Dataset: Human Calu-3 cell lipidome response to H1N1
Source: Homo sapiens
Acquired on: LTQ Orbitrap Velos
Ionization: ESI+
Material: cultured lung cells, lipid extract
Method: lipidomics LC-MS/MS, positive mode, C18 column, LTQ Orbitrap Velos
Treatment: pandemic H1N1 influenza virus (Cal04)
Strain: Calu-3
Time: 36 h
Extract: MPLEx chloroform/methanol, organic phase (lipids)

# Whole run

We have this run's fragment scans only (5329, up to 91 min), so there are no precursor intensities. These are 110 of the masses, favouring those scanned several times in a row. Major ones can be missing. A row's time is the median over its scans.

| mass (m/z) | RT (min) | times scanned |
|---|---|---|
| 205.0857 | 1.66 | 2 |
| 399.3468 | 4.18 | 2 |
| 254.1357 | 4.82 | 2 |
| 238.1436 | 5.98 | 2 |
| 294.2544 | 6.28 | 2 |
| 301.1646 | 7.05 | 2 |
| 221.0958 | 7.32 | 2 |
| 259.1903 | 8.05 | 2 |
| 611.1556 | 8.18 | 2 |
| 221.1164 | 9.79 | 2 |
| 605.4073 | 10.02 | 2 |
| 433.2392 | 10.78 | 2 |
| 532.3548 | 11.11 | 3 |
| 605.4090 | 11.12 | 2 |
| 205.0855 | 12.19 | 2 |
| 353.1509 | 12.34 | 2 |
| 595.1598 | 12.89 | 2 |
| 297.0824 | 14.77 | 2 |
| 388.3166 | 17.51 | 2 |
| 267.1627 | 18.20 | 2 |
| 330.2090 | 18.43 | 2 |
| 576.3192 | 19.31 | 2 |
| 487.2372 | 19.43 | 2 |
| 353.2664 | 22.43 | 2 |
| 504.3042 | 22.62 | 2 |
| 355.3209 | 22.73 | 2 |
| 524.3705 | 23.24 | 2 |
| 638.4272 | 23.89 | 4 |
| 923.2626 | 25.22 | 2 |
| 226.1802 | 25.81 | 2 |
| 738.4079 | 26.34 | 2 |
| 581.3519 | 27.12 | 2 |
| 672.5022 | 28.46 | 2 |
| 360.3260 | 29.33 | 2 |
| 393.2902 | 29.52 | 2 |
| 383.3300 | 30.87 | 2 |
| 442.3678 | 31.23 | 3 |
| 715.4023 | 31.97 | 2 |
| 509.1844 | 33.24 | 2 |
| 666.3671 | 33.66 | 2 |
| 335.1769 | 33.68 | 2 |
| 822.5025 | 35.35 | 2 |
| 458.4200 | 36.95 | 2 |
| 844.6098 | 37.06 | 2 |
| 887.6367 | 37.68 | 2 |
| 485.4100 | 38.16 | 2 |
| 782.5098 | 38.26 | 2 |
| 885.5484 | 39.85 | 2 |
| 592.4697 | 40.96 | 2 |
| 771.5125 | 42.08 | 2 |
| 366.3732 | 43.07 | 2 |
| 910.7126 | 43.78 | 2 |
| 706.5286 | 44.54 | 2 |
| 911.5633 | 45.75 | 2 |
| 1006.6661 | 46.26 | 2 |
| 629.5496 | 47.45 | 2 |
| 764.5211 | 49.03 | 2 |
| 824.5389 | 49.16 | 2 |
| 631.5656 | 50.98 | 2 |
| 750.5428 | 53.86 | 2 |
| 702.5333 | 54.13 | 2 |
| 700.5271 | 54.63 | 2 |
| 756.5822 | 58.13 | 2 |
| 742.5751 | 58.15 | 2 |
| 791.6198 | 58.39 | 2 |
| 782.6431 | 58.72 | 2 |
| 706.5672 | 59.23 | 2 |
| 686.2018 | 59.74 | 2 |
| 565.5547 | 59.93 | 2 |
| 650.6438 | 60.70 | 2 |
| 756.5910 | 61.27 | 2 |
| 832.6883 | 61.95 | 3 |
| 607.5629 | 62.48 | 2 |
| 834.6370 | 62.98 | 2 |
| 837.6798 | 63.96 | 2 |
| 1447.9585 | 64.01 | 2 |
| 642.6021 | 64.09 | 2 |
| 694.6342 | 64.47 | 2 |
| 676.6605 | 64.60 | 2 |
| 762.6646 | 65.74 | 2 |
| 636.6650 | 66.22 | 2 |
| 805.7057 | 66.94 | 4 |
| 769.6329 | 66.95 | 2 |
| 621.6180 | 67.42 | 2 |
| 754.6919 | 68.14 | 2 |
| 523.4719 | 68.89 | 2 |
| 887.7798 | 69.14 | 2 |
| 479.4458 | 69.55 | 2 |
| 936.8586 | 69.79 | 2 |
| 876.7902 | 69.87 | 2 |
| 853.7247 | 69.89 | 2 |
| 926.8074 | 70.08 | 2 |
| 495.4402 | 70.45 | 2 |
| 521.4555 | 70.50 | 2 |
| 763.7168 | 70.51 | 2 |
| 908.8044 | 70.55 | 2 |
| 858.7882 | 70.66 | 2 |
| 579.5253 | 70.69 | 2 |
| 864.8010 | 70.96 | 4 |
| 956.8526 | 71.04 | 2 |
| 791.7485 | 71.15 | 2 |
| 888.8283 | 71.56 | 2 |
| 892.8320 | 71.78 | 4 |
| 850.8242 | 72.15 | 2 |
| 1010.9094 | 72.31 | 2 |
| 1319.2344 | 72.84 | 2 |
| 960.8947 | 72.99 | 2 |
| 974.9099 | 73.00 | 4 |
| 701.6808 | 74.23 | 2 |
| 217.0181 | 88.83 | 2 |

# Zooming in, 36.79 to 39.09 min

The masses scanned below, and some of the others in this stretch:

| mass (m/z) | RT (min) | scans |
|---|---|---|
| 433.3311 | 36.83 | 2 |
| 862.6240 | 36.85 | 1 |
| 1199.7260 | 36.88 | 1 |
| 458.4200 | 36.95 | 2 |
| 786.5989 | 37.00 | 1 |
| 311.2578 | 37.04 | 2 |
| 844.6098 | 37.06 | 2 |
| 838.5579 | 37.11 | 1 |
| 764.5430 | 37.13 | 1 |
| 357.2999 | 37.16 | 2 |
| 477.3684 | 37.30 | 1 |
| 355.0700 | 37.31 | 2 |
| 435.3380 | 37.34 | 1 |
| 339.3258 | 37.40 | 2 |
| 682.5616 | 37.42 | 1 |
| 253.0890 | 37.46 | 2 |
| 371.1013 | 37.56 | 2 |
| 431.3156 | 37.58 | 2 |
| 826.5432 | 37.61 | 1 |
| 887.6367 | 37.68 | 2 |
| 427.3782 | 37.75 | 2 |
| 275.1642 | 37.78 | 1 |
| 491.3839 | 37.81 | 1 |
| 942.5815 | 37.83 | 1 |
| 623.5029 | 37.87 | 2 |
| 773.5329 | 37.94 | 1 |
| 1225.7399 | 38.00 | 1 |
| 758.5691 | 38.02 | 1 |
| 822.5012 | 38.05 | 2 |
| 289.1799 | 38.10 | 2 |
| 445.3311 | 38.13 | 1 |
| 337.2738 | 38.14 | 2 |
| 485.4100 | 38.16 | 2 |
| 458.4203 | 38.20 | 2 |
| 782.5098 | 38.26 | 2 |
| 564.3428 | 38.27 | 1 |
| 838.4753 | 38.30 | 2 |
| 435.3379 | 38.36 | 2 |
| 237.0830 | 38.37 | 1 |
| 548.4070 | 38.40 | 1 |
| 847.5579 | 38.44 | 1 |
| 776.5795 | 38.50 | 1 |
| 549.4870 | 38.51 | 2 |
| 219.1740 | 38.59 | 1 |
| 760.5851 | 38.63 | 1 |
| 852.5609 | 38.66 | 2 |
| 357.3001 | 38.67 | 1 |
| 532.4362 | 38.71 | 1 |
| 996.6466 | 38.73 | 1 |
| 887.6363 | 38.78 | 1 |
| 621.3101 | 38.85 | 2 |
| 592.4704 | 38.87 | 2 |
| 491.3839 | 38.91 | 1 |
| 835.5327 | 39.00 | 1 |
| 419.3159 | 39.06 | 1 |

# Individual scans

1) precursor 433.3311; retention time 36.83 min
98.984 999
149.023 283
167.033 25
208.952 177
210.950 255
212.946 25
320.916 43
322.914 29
Best ion formula, uncertain: C27H45O4+. Another ion of the same compound would help confirm this. Much of the strong signal is not assigned to this ion.

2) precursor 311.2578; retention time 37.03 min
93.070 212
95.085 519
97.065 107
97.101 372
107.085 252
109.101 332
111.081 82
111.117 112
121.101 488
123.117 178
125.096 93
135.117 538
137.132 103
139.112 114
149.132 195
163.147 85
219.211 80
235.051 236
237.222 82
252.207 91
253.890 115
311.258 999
The ion is C19H35O3+.
Assigned peaks: m/z 93.070 C7H9+; m/z 95.085 C7H11+; m/z 97.065 C6H9O+; m/z 97.101 C7H13+; m/z 107.085 C8H11+; m/z 109.101 C8H13+; m/z 111.081 C7H11O+; m/z 111.117 C8H15+; m/z 121.101 C9H13+ (C10H22O3 lost); m/z 123.117 C9H15+ (C10H20O3 lost); m/z 125.096 C8H13O+ (C11H22O2 lost); m/z 135.117 C10H15+ (C9H20O3 lost); m/z 137.132 C10H17+ (C9H18O3 lost); m/z 139.112 C9H15O+ (C10H20O2 lost); m/z 149.132 C11H17+ (C8H18O3 lost); m/z 163.147 C12H19+ (C7H16O3 lost); m/z 219.211 C16H27+ (C3H8O3 lost); m/z 237.222 C16H29O+ (C3H6O2 lost); m/z 311.258 C19H35O3+ (precursor)

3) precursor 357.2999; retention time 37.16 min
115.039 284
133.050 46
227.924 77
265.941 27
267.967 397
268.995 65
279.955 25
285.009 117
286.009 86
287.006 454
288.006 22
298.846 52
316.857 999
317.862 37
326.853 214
Best ion formula, uncertain: C21H41O4+.

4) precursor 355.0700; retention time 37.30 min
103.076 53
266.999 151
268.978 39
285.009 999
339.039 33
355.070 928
Reads as siloxane background ion.

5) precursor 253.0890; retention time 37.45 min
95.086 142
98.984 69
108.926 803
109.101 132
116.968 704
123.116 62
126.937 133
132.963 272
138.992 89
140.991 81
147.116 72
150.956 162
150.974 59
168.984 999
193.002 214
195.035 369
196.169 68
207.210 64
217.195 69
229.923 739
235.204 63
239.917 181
Low-mass fragments fit 109.101 C8H13+, 95.086 C7H11+.

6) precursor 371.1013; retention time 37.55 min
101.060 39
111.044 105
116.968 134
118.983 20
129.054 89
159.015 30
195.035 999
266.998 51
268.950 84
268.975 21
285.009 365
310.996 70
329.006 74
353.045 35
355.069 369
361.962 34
Reads as siloxane background ion.

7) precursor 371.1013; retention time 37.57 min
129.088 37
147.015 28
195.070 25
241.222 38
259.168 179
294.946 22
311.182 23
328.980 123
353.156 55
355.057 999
Reads as siloxane background ion. This scan alone may not settle the call.

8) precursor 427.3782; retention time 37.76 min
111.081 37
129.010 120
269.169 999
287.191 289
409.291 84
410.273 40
The ion is C26H51O4+. This scan alone may not settle the call. Much of the strong signal is not assigned to this ion.

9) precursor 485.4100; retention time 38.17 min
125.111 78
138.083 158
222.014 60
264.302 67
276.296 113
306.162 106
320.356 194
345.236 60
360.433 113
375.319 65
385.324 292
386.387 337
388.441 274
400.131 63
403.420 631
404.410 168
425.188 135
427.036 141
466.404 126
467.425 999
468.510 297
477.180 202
Best ion formula, uncertain: C31H53N2O2+. This scan alone may not settle the call.

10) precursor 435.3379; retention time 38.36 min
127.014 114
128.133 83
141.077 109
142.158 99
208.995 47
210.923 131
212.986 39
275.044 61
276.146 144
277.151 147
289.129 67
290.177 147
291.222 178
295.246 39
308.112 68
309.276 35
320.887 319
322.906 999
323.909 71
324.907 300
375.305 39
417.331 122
Low-mass fragments fit 142.158 C9H20N+, 141.077 C5H9N4O+.

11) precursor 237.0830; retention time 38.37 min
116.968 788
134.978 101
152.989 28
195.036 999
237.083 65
Reads as inorganic or metal-containing ion.

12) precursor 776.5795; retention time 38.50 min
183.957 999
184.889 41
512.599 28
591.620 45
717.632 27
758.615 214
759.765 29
Best ion formula, uncertain: C42H83NO9P+. This scan alone may not settle the call.

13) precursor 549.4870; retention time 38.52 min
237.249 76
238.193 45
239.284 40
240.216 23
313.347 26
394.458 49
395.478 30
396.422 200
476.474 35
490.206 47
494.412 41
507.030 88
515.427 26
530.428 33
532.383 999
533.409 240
The ion is C35H65O4+. This scan alone may not settle the call. Much of the strong signal is not assigned to this ion.

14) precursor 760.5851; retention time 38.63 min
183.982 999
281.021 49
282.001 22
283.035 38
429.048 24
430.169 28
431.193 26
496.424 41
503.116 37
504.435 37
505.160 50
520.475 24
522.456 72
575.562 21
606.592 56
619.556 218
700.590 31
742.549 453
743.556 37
The ion is C42H83NO8P+. Much of the strong signal is not assigned to this ion.

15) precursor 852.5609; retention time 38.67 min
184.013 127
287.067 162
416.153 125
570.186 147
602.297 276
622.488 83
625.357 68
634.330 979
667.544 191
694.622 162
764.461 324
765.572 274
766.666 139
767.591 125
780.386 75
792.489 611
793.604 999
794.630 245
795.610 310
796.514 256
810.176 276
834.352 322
Best ion formula, uncertain: C43H83NO13P+. Another ion of the same compound would help confirm this. Much of the strong signal is not assigned to this ion.

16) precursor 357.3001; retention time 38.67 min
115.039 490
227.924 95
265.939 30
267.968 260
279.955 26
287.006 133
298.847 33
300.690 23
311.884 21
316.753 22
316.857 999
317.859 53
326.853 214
Best ion formula, uncertain: C21H41O4+.

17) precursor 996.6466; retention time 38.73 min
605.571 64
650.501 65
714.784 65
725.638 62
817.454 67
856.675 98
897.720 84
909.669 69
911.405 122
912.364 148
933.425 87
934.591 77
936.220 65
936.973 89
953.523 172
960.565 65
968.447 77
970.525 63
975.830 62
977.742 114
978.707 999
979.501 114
Best ion formula, uncertain: C50H94NO18+. Another ion of the same compound would help confirm this. Much of the strong signal is not assigned to this ion.

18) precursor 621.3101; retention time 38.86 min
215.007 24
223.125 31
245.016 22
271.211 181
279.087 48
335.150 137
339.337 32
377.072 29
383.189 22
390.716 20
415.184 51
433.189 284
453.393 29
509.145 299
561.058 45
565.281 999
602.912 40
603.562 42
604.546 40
Likely formula C33H50O7P2 ([M+H]+, ion C33H51O7P2+). This scan alone may not settle the call.
Assigned peaks: m/z 433.189 C20H35O6P2+ (C13H16O lost); m/z 565.281 C30H47O6P2+ (C3H4O lost)
Structure candidates for C33H50O7P2 [M+H]+, most likely first: CC(C)(C)c1ccc(OP2OCC3(CO2)COP(=O)(Oc2ccc(C(C)(C)C)cc2C(C)(C)C)OC3)c(C(C)(C)C)c1: 29%; CC(C)(C)c1ccc(OP2(=O)OCC3(CO2)COP(=O)(c2ccc(C(C)(C)C)cc2C(C)(C)C)OC3)c(C(C)(C)C)c1 (in silico): 3%; something else: 68%

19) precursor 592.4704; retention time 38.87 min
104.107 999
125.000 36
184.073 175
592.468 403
Likely formula C32H66NO6P ([M+H]+, ion C32H67NO6P+).
Assigned peaks: m/z 104.107 C5H14NO+; m/z 184.073 C5H15NO4P+; m/z 592.468 C32H67NO6P+ (precursor)

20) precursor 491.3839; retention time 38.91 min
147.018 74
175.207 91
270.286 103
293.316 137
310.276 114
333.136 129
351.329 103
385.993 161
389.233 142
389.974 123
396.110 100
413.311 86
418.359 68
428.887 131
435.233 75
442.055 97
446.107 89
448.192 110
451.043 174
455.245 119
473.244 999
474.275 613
Best ion formula, uncertain: C29H51N2O4+. This scan alone may not settle the call. Much of the strong signal is not assigned to this ion.

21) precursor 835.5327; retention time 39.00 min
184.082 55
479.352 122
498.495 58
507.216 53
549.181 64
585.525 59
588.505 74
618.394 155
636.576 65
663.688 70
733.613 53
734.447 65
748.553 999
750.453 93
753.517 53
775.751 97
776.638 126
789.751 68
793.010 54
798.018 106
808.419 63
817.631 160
Best ion formula, uncertain: C43H80O13P+.

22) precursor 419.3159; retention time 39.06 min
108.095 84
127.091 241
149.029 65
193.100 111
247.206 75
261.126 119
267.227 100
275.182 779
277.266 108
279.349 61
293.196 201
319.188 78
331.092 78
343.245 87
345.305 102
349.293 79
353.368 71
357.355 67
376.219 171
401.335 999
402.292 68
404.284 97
Best ion formula, uncertain: C26H43O4+. This scan alone may not settle the call.

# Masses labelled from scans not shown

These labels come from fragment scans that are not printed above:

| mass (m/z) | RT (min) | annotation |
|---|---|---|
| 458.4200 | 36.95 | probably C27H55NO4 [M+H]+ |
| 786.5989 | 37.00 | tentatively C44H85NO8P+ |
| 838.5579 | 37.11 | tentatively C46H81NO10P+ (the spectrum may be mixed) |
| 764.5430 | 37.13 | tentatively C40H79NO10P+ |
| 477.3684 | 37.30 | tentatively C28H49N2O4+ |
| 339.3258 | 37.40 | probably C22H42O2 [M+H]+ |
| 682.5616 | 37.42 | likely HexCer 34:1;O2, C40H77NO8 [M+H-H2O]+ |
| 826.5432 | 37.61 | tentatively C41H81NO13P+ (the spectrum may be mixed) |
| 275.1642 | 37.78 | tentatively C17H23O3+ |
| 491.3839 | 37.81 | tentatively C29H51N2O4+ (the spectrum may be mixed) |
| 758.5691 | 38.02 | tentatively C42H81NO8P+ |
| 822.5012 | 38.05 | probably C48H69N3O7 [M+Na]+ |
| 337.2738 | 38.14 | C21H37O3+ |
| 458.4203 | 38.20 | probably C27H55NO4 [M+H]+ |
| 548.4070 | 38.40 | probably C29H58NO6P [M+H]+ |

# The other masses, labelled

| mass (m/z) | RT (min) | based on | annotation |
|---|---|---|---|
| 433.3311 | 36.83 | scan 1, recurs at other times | tentatively C27H45O4+ (the spectrum may be mixed) (perhaps background, or a peak's tail) |
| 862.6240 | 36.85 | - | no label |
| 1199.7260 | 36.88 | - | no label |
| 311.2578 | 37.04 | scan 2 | C19H35O3+ |
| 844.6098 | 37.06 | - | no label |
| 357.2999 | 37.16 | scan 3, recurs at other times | tentatively C21H41O4+ (perhaps background, or a peak's tail) |
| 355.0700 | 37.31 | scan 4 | probably a siloxane background ion |
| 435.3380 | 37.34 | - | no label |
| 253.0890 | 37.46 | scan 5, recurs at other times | no label (perhaps background, or a peak's tail) |
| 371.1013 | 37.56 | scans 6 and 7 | probably a siloxane background ion |
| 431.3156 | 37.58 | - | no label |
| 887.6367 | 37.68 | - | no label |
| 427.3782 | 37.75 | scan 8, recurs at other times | probably C26H51O4+ (the spectrum may be mixed) (perhaps background, or a peak's tail) |
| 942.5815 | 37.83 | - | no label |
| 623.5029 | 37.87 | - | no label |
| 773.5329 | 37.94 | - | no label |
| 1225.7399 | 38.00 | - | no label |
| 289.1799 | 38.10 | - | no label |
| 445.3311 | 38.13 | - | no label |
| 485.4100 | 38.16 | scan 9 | tentatively C31H53N2O2+ |
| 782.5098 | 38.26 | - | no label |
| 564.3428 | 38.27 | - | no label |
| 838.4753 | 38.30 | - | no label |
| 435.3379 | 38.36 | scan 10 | no label |
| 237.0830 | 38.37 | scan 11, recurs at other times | probably an inorganic or metal-containing ion (perhaps background, or a peak's tail) |
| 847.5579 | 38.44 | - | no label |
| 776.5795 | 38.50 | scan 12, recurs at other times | tentatively C42H83NO9P+ (perhaps background, or a peak's tail) |
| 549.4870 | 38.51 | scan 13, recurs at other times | probably C35H65O4+ (the spectrum may be mixed) (perhaps background, or a peak's tail) |
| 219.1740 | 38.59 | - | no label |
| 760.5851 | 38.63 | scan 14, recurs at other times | probably C42H83NO8P+ (the spectrum may be mixed) (perhaps background, or a peak's tail) |
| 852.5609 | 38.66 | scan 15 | tentatively C43H83NO13P+ (the spectrum may be mixed) |
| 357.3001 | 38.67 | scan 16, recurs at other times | tentatively C21H41O4+ (perhaps background, or a peak's tail) |
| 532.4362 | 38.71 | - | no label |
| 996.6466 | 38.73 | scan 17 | tentatively C50H94NO18+ (the spectrum may be mixed) |
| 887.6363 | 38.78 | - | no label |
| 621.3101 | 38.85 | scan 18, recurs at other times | probably C33H50O7P2 [M+H]+ (perhaps background, or a peak's tail) |
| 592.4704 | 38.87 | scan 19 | probably C32H66NO6P [M+H]+ |
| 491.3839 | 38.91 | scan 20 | tentatively C29H51N2O4+ (the spectrum may be mixed) |
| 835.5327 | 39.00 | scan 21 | tentatively C43H80O13P+ |
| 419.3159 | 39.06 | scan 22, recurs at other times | tentatively C26H43O4+ (perhaps background, or a peak's tail) |